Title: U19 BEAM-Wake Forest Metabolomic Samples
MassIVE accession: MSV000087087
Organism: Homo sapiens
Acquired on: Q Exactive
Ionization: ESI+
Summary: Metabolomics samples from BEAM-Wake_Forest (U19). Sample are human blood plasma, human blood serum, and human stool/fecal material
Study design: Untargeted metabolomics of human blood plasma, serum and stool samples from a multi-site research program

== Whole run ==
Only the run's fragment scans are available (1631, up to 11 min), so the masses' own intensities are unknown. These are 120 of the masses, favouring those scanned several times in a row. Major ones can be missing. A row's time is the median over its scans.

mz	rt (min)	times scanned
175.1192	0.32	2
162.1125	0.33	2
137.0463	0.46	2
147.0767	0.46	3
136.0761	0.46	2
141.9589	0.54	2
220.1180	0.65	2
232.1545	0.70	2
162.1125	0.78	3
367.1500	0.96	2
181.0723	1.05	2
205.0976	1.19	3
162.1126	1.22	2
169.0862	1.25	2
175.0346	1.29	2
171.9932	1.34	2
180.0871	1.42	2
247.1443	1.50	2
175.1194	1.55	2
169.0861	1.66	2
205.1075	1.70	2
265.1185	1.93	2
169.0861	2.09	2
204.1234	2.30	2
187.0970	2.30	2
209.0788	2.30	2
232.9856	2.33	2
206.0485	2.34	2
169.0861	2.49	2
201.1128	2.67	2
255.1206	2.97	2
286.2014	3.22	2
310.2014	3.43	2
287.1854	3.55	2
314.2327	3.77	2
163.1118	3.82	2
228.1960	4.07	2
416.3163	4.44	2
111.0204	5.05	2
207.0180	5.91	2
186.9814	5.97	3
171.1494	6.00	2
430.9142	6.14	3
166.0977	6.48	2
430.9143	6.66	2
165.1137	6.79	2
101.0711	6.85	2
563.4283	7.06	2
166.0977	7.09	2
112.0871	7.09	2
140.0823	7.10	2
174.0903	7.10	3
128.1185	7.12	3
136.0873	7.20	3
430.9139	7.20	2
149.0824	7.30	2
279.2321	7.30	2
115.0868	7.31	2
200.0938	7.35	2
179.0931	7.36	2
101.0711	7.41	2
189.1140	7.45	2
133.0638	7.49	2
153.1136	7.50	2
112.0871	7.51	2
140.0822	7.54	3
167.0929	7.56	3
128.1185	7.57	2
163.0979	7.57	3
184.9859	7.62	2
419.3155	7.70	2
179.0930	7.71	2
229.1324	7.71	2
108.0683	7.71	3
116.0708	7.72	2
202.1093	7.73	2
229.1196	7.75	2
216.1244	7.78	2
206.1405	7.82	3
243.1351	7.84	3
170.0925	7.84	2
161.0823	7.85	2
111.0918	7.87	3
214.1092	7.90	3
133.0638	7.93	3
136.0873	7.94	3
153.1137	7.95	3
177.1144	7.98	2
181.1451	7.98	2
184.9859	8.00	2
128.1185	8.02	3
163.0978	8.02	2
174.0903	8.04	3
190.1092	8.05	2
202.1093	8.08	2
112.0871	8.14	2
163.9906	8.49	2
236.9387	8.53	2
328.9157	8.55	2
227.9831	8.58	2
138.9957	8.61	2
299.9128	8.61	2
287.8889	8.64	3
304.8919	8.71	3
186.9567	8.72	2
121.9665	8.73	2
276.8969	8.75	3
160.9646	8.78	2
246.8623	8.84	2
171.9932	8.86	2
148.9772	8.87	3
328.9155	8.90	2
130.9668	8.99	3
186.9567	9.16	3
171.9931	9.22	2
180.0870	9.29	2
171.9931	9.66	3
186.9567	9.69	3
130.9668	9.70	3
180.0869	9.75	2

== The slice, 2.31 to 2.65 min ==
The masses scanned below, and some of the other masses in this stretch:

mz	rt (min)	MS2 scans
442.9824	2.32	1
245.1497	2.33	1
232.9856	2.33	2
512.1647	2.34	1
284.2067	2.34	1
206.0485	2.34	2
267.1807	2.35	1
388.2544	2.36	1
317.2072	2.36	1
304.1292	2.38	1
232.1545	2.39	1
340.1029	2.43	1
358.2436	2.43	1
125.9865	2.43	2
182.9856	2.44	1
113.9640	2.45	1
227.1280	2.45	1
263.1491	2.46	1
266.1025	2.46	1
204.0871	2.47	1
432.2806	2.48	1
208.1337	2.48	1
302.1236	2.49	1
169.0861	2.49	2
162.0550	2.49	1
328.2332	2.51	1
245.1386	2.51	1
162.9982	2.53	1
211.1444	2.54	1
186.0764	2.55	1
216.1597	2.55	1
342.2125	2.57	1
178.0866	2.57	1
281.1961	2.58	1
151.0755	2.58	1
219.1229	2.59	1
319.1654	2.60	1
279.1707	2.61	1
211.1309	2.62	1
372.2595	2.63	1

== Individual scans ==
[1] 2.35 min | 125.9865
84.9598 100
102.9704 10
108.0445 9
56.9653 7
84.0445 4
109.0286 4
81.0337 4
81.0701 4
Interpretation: Likely calcium adduct ion: CaC3H4NO2+. Confidence 0.65.

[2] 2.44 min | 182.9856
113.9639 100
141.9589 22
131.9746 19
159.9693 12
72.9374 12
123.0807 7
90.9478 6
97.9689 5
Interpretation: Reads as inorganic or metal-containing ion. Confidence 0.80.

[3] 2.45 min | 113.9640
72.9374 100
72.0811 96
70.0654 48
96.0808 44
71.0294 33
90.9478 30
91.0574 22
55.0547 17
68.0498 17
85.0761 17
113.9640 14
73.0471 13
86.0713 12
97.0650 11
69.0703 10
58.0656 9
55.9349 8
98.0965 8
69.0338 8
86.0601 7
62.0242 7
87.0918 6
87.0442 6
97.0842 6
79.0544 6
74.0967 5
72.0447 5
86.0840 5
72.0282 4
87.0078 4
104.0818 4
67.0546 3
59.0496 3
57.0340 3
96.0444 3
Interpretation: Likely iron adduct ion: FeC2H4NO+. This scan alone may not settle the call. Confidence 0.95.

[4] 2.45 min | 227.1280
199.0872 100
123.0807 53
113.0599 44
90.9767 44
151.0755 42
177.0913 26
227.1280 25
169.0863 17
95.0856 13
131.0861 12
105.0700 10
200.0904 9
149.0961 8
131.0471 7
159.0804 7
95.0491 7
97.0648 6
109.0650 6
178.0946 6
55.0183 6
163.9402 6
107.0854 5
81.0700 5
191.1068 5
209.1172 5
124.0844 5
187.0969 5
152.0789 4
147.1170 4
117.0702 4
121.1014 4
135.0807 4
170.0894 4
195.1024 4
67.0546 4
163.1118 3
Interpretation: Precursor loses C5H8O4 to 95.0856. Fragments: 177.0913 C11H13O2+, 151.0755 C9H11O2+, 123.0807 C8H11O+, 113.0599 C6H9O2+. Composition C12H19O4+; not identified further. Confidence 0.99.

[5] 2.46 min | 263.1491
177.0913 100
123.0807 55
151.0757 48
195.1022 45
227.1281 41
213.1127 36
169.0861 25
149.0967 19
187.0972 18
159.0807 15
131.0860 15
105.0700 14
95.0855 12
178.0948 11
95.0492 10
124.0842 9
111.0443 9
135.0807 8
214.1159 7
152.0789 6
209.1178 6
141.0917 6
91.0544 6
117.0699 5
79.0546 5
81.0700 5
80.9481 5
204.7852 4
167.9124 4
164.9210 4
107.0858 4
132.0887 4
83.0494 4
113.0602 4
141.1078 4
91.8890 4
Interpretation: Precursor loses 2 H2O to 227.1281. Fragment formulas: 177.0913 C11H13O2+, 123.0807 C8H11O+. Likely formula C12H22O6 ([M+H]+, ion C12H23O6+). Confidence 0.89.

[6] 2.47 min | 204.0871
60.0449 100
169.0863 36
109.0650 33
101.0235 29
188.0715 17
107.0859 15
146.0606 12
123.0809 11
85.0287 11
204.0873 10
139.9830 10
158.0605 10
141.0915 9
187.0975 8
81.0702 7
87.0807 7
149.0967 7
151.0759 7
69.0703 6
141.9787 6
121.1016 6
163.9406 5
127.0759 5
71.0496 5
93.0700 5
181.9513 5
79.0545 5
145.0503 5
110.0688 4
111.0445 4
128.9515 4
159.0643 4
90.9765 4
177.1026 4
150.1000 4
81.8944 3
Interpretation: Ion formula probably C8H14NO5+. The call may need more than this one scan. Confidence 0.64.

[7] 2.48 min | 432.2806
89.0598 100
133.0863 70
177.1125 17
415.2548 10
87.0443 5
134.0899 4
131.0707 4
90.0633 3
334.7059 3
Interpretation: Precursor loses NH3 to 415.2548. Fragment formulas: 133.0863 C6H13O3+, 89.0598 C4H9O2+. [M+NH4]+ of C18H38O10, probably Nonaethylene glycol, OCCOCCOCCOCCOCCOCCOCCOCCOCCO. Confidence 0.87. Likely class: Organooxygen compounds.
Possible structures for C18H38O10 [M+NH4]+ (probability): 87% Nonaethylene glycol, OCCOCCOCCOCCOCCOCCOCCOCCOCCO; 13% other

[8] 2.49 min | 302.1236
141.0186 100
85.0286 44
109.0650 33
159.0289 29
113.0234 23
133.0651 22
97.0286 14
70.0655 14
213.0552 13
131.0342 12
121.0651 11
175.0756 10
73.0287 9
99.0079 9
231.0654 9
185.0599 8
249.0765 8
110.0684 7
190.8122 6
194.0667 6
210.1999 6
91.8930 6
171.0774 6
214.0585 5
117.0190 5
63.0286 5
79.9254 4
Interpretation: Fragments: 141.0186 C6H5O4+, 109.0650 C7H9O+, 85.0286 C4H5O2+. Composition C13H20NO7+; not identified further. Confidence 1.00. Likely class: Organooxygen compounds.

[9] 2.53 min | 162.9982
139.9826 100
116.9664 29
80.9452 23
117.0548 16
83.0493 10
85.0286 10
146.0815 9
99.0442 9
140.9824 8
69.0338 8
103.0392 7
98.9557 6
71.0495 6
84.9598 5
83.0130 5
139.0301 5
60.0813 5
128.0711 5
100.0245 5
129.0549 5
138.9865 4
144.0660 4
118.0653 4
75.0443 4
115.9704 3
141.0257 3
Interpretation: Reads as inorganic or metal-containing ion. This scan alone may not settle the call. Confidence 0.78.

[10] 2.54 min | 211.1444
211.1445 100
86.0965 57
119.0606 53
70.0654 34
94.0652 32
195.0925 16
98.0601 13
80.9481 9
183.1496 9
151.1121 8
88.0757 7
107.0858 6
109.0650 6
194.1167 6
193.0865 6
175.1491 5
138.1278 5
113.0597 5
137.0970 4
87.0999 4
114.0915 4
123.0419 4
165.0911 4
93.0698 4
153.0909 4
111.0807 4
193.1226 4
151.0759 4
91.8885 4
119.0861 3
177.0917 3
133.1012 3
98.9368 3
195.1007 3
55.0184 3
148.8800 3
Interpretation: Precursor loses CO to 183.1496. Tentatively Cyclo(proline-leucine), CC(C)CC1NC(=O)C2CCCN2C1=O or a related isomer (C11H18N2O2, [M+H]+). Confidence 0.60. Likely class: Carboxylic acids and derivatives.

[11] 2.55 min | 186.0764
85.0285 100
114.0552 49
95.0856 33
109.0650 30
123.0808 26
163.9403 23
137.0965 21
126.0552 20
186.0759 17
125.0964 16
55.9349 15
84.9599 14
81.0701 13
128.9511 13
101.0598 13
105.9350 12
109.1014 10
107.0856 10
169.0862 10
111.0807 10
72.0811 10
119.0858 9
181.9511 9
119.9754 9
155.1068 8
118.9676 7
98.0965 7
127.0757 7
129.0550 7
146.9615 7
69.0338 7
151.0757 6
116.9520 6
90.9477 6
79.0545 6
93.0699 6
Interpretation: Precursor loses C2H4O2 to 126.0552. Ion formula probably C8H12NO4+. Another ion of the same compound would help confirm this. Confidence 0.60.

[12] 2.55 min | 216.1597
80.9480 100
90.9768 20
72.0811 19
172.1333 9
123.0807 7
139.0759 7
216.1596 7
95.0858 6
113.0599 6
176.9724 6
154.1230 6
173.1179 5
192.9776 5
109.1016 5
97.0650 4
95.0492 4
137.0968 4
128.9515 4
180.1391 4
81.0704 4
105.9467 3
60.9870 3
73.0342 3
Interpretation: Composition C11H22NO3+; not identified further. This scan alone may not settle the call. Some main peaks are unassigned, so the spectrum may be mixed.

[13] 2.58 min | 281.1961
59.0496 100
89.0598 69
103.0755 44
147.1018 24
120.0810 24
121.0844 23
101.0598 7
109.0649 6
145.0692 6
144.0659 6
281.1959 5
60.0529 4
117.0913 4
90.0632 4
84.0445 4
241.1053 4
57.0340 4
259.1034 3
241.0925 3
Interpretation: Small ions: 147.1018 C7H15O3+, 103.0755 C5H11O2+, 89.0598 C4H9O2+, 59.0496 C3H7O+. Commonly read as 89.0598 (polyethylene glycol unit), though other structures fit. Ranked ion formulas (unconfirmed): C13H29O6+ 0.62. The first would be C13H28O6 as [M+H]+. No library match. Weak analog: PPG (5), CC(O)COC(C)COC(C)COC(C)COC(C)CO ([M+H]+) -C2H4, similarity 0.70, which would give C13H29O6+.

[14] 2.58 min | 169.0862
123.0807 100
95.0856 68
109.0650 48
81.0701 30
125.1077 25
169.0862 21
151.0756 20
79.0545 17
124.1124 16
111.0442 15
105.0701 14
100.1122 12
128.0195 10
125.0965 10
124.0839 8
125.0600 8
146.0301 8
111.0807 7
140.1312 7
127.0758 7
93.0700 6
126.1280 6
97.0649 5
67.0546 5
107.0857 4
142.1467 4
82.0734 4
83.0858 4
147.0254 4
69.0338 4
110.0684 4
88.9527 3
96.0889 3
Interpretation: Precursor loses H2O to 151.0756, CH2O2 to 123.0807, C2H4O2 to 109.0650, C2H2O3 to 95.0856. Fragment formulas: 123.0807 C8H11O+, 109.0650 C7H9O+, 95.0856 C7H11+. Likely formula C9H12O3 ([M+H]+, ion C9H13O3+). Confidence 0.89.

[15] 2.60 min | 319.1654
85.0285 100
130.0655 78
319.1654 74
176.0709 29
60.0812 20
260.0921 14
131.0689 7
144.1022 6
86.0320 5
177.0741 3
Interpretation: Precursor loses C3H9N to 260.0921. Tentatively C[N+](C)(C)CC(CC(=O)[O-])OC(=O)Cc1c[nH]c2ccccc12 (C17H22N2O4, [M+H]+). Confidence 0.62. Likely class: Indoles and derivatives.
Possible structures for C17H22N2O4 [M+H]+ (probability): 62% C[N+](C)(C)CC(CC(=O)[O-])OC(=O)Cc1c[nH]c2ccccc12; 38% other

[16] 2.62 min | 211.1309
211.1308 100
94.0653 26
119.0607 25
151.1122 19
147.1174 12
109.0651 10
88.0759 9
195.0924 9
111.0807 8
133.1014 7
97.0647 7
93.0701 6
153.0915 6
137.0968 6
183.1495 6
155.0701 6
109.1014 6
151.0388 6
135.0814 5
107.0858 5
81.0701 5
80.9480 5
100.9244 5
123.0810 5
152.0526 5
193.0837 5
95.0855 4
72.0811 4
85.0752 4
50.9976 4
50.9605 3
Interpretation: Composition C10H20NaO3+; not identified further. Another ion of the same compound would help confirm this.

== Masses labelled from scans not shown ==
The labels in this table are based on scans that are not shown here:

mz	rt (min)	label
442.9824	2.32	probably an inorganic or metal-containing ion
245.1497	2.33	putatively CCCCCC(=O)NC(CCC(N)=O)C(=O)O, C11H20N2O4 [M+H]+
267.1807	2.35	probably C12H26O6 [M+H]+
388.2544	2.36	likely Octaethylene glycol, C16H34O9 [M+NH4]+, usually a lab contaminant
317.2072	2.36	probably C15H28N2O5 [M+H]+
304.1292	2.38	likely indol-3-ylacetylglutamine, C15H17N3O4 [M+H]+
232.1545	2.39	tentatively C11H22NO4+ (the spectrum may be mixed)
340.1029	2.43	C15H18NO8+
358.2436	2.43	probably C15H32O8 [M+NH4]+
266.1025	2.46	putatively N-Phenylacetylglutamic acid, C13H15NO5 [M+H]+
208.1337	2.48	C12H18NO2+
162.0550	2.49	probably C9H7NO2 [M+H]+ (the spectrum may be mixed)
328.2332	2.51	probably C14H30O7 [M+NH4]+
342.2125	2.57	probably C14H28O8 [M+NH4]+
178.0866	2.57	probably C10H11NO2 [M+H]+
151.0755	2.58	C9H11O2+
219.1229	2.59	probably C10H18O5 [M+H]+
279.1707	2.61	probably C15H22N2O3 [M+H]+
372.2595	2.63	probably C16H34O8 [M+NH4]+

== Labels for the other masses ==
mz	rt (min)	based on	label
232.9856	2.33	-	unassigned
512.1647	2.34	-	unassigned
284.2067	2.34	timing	probably [M+NH4]+ of the molecule that gives 267.1807 (C12H26O6)
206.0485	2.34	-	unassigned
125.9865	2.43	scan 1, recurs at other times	probably a calcium adduct ion (perhaps background, or a peak's tail)
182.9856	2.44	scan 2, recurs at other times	probably an inorganic or metal-containing ion (perhaps background, or a peak's tail)
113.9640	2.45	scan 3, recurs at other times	probably an iron adduct ion (perhaps background, or a peak's tail)
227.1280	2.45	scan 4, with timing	probably [M+H-2H2O]+ of the molecule that gives 263.1491 (C12H22O6)
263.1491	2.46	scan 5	probably C12H22O6 [M+H]+
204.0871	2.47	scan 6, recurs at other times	tentatively C8H14NO5+ (perhaps background, or a peak's tail)
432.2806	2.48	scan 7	likely Nonaethylene glycol, C18H38O10 [M+NH4]+, usually a lab contaminant
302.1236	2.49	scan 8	C13H20NO7+
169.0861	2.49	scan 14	probably C9H12O3 [M+H]+
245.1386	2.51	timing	probably [M+H-H2O]+ of the molecule that gives 263.1491 (C12H22O6)
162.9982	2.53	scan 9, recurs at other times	probably an inorganic or metal-containing ion (perhaps background, or a peak's tail)
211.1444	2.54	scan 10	tentatively Cyclo(proline-leucine) or an isomer, C11H18N2O2 [M+H]+
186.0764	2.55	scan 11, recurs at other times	tentatively C8H12NO4+ (perhaps background, or a peak's tail)
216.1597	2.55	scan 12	probably C11H22NO3+ (the spectrum may be mixed)
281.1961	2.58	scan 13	unassigned
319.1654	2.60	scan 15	tentatively C[N+](C)(C)CC(CC(=O)[O-])OC(=O)Cc1c[nH]c2ccccc12, C17H22N2O4 [M+H]+
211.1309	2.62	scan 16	probably C10H20NaO3+

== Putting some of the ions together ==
- At 2.35 min, 2 masses probably come from one molecule, C12H26O6: 267.1807 [M+H]+ and 284.2067 [M+NH4]+.
- At 2.46 min, 3 masses probably come from one molecule, C12H22O6: 263.1491 [M+H]+, 245.1386 [M+H-H2O]+ and 227.1280 [M+H-2H2O]+.